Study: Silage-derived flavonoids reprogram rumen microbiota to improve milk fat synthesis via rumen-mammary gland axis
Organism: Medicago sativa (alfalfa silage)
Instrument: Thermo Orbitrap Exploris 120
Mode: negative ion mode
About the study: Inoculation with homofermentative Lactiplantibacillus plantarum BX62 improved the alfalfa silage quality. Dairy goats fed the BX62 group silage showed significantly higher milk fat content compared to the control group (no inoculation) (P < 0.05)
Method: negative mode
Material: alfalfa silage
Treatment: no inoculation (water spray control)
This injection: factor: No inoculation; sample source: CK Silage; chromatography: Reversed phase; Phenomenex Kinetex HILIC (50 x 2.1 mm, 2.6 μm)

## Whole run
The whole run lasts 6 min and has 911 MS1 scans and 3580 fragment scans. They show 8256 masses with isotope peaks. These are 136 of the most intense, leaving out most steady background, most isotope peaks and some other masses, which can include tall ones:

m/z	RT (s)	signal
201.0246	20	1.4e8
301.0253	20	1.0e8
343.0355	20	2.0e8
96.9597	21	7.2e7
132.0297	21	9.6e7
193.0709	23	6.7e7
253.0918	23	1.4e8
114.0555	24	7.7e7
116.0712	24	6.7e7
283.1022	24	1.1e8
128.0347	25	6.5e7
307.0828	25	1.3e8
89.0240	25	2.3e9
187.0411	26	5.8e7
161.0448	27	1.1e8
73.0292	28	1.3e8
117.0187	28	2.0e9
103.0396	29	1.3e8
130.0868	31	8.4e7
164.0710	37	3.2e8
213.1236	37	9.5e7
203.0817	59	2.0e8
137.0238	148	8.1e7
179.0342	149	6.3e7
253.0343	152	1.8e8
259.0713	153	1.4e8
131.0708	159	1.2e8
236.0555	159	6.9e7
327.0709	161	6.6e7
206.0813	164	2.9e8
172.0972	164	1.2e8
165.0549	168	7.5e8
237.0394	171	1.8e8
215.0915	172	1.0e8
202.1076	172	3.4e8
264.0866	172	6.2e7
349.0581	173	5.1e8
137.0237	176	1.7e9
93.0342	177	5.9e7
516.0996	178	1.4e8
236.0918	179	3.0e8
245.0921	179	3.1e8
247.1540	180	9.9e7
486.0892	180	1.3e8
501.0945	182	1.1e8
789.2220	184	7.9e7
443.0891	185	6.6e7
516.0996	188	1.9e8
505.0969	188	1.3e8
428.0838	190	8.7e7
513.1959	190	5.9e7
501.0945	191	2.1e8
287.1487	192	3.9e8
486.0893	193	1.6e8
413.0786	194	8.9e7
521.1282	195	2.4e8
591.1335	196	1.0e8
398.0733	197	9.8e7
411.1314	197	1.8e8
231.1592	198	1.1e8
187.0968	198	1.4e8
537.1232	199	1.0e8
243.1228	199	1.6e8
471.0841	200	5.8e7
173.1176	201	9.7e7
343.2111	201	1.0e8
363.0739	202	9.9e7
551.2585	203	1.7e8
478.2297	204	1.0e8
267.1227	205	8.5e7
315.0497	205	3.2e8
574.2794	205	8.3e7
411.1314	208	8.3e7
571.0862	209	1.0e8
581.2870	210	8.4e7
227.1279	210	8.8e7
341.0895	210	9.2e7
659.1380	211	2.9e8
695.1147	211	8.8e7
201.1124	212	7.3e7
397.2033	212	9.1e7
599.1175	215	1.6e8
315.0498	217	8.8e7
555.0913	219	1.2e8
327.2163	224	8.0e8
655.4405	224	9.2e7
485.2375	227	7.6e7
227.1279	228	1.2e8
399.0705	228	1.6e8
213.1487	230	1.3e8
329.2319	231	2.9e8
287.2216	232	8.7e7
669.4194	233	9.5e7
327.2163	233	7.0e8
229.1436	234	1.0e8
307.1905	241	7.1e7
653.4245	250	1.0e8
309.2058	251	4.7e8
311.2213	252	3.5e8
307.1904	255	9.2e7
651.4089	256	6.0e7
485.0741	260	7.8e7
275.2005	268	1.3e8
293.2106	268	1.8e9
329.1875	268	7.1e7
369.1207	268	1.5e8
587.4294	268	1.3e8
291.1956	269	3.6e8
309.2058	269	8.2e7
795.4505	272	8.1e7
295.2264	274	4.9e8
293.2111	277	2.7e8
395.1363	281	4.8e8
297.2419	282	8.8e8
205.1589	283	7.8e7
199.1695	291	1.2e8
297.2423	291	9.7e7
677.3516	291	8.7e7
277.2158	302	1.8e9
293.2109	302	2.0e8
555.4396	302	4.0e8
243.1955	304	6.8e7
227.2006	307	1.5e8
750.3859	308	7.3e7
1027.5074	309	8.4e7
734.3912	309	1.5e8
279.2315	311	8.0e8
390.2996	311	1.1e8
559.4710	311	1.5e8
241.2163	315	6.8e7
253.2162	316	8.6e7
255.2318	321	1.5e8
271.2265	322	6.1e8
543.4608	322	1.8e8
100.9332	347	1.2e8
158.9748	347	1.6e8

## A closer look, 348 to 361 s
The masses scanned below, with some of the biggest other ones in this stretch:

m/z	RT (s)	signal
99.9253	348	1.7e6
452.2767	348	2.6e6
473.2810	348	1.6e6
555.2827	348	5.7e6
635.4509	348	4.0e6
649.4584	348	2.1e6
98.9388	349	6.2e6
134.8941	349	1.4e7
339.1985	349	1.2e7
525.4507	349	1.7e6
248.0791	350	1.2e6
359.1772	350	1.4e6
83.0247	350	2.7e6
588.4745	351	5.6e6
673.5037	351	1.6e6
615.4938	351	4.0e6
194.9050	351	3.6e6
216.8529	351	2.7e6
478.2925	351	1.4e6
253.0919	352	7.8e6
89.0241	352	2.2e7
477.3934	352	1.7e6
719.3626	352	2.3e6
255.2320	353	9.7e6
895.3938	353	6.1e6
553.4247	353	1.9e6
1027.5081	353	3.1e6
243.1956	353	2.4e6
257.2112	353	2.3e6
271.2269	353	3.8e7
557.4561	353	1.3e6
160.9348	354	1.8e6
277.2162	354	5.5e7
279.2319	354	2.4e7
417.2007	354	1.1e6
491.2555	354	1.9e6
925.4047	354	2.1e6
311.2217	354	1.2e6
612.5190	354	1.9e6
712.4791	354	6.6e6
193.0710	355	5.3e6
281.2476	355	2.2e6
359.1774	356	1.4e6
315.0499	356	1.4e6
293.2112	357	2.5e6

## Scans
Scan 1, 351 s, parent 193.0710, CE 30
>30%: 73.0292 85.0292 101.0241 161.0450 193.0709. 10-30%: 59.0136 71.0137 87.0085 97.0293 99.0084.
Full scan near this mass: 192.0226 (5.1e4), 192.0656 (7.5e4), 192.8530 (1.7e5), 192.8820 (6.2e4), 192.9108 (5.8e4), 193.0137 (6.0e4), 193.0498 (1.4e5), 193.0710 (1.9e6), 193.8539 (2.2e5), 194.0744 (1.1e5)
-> Likely Quebrachitol, COC1C(O)C(O)C(O)C(O)C1O or a close isomer (C7H14O6, [M-H]-).
Peak formulas, by exact mass: 59.0136 C2H3O2- | 71.0137 C3H3O2- | 73.0292 C3H5O2- | 85.0292 C4H5O2- | 87.0085 C3H3O3- | 97.0293 C5H5O2- | 99.0084 C4H3O3- | 101.0241 C4H5O3- loss of C3H8O3 | 161.0450 C6H9O5- loss of CH4O | 193.0709 C7H13O6- (precursor)

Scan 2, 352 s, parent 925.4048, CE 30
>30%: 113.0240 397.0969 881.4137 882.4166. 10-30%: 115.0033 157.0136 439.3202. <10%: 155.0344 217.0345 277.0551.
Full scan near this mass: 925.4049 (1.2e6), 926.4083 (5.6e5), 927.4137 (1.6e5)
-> The ion is C45H65O20-.
Peak formulas, by exact mass: 113.0240 C5H5O3- | 115.0033 C4H3O4- | 155.0344 C7H7O4- | 157.0136 C6H5O5- | 217.0345 C8H9O7- | 277.0551 C10H13O9- | 397.0969 C14H21O13- | 439.3202 C29H43O3- | 881.4137 C44H65O18- loss of CO2

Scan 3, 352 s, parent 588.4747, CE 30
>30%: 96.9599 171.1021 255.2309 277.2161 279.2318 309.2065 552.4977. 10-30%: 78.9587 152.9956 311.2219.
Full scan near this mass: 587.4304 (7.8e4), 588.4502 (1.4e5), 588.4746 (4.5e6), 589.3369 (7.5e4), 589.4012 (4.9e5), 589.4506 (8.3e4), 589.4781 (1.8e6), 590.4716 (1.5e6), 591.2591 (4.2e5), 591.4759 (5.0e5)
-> Neutral losses: HCl to 552.4977. Low-mass fragments fit 171.1021 C9H15O3-. Tentative formulas, best first: C34H67ClNO4-, score 0.15. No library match.

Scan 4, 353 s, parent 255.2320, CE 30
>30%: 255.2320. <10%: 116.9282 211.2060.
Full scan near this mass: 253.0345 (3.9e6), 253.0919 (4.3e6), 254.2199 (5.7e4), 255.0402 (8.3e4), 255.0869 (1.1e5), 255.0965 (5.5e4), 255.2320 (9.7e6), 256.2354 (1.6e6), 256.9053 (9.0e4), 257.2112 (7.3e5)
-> The ion is C16H31O2-. Possibly formed in the source.
Peak formulas, by exact mass: 211.2060 C14H27O- loss of C2H4O | 255.2320 C16H31O2- (precursor)

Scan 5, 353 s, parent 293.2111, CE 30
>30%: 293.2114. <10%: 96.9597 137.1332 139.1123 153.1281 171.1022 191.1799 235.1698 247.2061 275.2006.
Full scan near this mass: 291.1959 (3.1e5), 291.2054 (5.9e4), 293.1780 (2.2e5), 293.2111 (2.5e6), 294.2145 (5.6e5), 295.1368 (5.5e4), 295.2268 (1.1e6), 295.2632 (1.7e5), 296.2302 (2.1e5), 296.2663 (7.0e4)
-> The ion is C18H29O3-.
Peak formulas, by exact mass: 137.1332 C10H17- | 139.1123 C9H15O- | 153.1281 C10H17O- | 171.1022 C9H15O3- | 191.1799 C14H23- | 235.1698 C15H23O2- loss of C3H6O | 247.2061 C17H27O- loss of CH2O2 | 275.2006 C18H27O2- loss of H2O | 293.2114 C18H29O3- (precursor)

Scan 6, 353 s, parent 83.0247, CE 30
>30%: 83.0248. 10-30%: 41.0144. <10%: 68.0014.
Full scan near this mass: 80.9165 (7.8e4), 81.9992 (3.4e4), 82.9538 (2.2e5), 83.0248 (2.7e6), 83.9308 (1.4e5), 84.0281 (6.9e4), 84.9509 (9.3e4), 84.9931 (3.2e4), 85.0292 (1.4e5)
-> C3H3N2O-; most likely C3H4N2O as [M-H]-. No structure assigned.
Possible structures for C3H4N2O [M-H]- (probability): N-cyanoacetamide, CC(=O)NC#N 0.43 | other 0.57
Peak formulas, by exact mass: 68.0014 C2N2O-• | 83.0248 C3H3N2O- (precursor)

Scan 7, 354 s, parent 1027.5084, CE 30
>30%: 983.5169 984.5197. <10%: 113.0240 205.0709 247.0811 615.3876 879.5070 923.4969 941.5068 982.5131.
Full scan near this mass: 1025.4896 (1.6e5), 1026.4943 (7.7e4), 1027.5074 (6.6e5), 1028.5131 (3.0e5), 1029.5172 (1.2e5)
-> The ion is C51H79O21-.
Peak formulas, by exact mass: 113.0240 C5H5O3- | 941.5068 C48H77O18- loss of C3H2O3 | 983.5169 C50H79O19- loss of CO2

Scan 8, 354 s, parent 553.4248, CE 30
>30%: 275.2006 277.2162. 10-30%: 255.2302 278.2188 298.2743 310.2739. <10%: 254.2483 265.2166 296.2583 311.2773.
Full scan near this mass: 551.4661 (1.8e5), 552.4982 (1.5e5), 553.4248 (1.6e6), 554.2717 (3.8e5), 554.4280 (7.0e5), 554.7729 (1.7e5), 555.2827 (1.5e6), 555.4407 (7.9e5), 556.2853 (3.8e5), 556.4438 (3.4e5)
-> The ion is C36H57O4-.
Peak formulas, by exact mass: 265.2166 C17H29O2- | 275.2006 C18H27O2- | 277.2162 C18H29O2-

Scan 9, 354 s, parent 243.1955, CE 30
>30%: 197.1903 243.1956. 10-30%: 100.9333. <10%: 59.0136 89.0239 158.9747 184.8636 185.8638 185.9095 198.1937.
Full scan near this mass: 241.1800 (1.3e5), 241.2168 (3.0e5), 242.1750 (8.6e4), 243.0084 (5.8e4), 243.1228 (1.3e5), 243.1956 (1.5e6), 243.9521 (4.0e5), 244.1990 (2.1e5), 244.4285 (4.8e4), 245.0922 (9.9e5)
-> The ion is C14H27O3-.
Peak formulas, by exact mass: 197.1903 C13H25O- loss of CH2O2 | 243.1956 C14H27O3- (precursor)

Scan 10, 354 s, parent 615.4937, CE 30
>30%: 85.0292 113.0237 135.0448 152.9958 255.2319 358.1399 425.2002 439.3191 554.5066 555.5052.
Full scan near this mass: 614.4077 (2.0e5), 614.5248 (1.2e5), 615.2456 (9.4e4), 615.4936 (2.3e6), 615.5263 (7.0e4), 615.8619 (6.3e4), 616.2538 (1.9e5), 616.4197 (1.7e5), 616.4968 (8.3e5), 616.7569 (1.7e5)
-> Low-mass fragments fit 113.0237 C5H5O3-, 85.0292 C4H5O2-. No formula scored well. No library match.

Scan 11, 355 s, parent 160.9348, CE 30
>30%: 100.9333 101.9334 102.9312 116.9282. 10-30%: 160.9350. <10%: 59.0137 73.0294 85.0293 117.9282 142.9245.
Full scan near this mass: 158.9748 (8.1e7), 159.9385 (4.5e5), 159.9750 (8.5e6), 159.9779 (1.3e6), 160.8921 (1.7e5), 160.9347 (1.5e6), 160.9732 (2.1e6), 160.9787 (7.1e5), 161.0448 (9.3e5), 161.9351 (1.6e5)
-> Likely inorganic or metal-containing ion. The spectrum may be mixed.

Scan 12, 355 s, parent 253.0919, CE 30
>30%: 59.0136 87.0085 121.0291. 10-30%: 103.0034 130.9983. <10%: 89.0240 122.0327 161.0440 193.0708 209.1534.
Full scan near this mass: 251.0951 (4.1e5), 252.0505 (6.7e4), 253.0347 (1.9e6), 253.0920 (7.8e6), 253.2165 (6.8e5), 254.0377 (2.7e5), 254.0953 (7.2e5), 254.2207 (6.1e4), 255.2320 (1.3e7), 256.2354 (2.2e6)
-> The ion is C9H17O8-.
Possible structures for C7H14O6 [M+CH3COO]- (probability): Quebrachitol, COC1C(O)C(O)C(O)C(O)C1O 0.10 | Methyl beta-galactoside, COC1OC(CO)C(O)C(O)C1O 0.04 | other 0.86
Peak formulas, by exact mass: 59.0136 C2H3O2- | 87.0085 C3H3O3- | 89.0240 C3H5O3- | 103.0034 C3H3O4- | 121.0291 C7H5O2- | 130.9983 C4H3O5- | 193.0708 C7H13O6- loss of C2H4O2

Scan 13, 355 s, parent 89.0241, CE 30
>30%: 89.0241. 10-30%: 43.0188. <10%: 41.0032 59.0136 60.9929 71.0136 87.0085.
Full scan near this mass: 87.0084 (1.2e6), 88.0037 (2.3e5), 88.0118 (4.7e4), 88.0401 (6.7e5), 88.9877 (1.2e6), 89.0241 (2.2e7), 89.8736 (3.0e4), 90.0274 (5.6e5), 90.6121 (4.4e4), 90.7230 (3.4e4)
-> The ion is C3H5O3-.
Peak formulas, by exact mass: 41.0032 C2HO- loss of CH4O2 | 43.0188 C2H3O- loss of CH2O2 | 59.0136 C2H3O2- loss of CH2O | 60.9929 CHO3- loss of C2H4 | 71.0136 C3H3O2- loss of H2O | 89.0241 C3H5O3- (precursor)

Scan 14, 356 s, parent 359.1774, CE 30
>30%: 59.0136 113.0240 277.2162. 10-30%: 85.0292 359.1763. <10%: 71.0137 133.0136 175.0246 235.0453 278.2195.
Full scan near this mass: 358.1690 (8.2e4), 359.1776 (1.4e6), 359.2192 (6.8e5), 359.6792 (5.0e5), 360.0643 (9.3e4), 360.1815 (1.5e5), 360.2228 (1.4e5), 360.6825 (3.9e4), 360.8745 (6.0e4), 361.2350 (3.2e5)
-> Low-mass fragments fit 113.0240 C5H5O3-, 85.0292 C4H5O2-, 71.0137 C3H3O2-, 59.0136 C2H3O2-. No formula scored well. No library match.

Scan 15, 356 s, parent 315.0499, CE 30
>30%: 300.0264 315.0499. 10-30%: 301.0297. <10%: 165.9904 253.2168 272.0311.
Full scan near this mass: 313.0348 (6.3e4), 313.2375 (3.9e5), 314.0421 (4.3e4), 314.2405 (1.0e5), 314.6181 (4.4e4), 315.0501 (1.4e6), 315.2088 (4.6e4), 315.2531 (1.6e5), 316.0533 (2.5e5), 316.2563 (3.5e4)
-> The ion is C16H11O7-.
Peak formulas, by exact mass: 300.0264 C15H8O7-• | 315.0499 C16H11O7- (precursor)

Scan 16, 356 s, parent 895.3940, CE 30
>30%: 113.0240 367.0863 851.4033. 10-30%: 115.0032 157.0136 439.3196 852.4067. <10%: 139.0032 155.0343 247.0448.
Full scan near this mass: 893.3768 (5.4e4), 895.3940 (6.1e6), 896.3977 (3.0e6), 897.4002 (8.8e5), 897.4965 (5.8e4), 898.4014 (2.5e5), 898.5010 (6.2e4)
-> C44H63O19-; most likely C44H64O19 as [M-H]-. No structure assigned.
Peak formulas, by exact mass: 113.0240 C5H5O3- | 115.0032 C4H3O4- | 155.0343 C7H7O4- | 157.0136 C6H5O5- | 247.0448 C9H11O8- | 367.0863 C13H19O12- | 439.3196 C29H43O3- | 851.4033 C43H63O17- loss of CO2

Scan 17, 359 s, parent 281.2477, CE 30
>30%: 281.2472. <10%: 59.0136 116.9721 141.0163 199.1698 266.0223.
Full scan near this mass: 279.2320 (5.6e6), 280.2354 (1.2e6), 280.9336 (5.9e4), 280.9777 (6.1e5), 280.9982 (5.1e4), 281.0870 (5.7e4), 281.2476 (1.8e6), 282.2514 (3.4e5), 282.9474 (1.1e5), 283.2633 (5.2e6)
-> Ion formula probably C18H33O2-.

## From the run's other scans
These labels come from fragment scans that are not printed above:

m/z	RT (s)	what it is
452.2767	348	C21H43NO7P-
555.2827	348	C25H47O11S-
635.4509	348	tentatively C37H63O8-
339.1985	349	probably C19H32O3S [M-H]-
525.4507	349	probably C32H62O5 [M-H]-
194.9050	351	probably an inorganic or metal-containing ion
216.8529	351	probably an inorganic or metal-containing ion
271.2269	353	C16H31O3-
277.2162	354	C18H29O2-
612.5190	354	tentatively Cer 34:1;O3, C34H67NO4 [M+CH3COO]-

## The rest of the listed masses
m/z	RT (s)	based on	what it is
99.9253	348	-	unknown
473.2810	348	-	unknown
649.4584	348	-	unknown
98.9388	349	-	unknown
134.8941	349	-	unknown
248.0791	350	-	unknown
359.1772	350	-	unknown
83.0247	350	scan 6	probably C3H4N2O [M-H]-
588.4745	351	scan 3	unknown
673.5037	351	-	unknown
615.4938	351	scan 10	unknown
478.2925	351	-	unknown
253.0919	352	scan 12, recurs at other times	C9H17O8- (perhaps background, or a peak's tail)
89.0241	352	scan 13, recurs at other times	C3H5O3- (perhaps background, or a peak's tail)
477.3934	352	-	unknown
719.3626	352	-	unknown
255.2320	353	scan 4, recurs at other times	C16H31O2- (perhaps background, or a peak's tail)
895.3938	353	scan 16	probably C44H64O19 [M-H]-
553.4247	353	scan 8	C36H57O4-
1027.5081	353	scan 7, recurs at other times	C51H79O21- (perhaps background, or a peak's tail)
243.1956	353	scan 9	C14H27O3-
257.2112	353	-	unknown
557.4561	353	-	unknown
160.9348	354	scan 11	probably an inorganic or metal-containing ion
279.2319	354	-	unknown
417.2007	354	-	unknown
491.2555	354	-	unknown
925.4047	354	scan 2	C45H65O20-
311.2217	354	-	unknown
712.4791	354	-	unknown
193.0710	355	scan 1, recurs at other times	likely Quebrachitol or an isomer, C7H14O6 [M-H]- (perhaps background, or a peak's tail)
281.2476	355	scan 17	tentatively C18H33O2-
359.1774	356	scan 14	unknown
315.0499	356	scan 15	C16H11O7-
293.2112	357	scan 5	C18H29O3-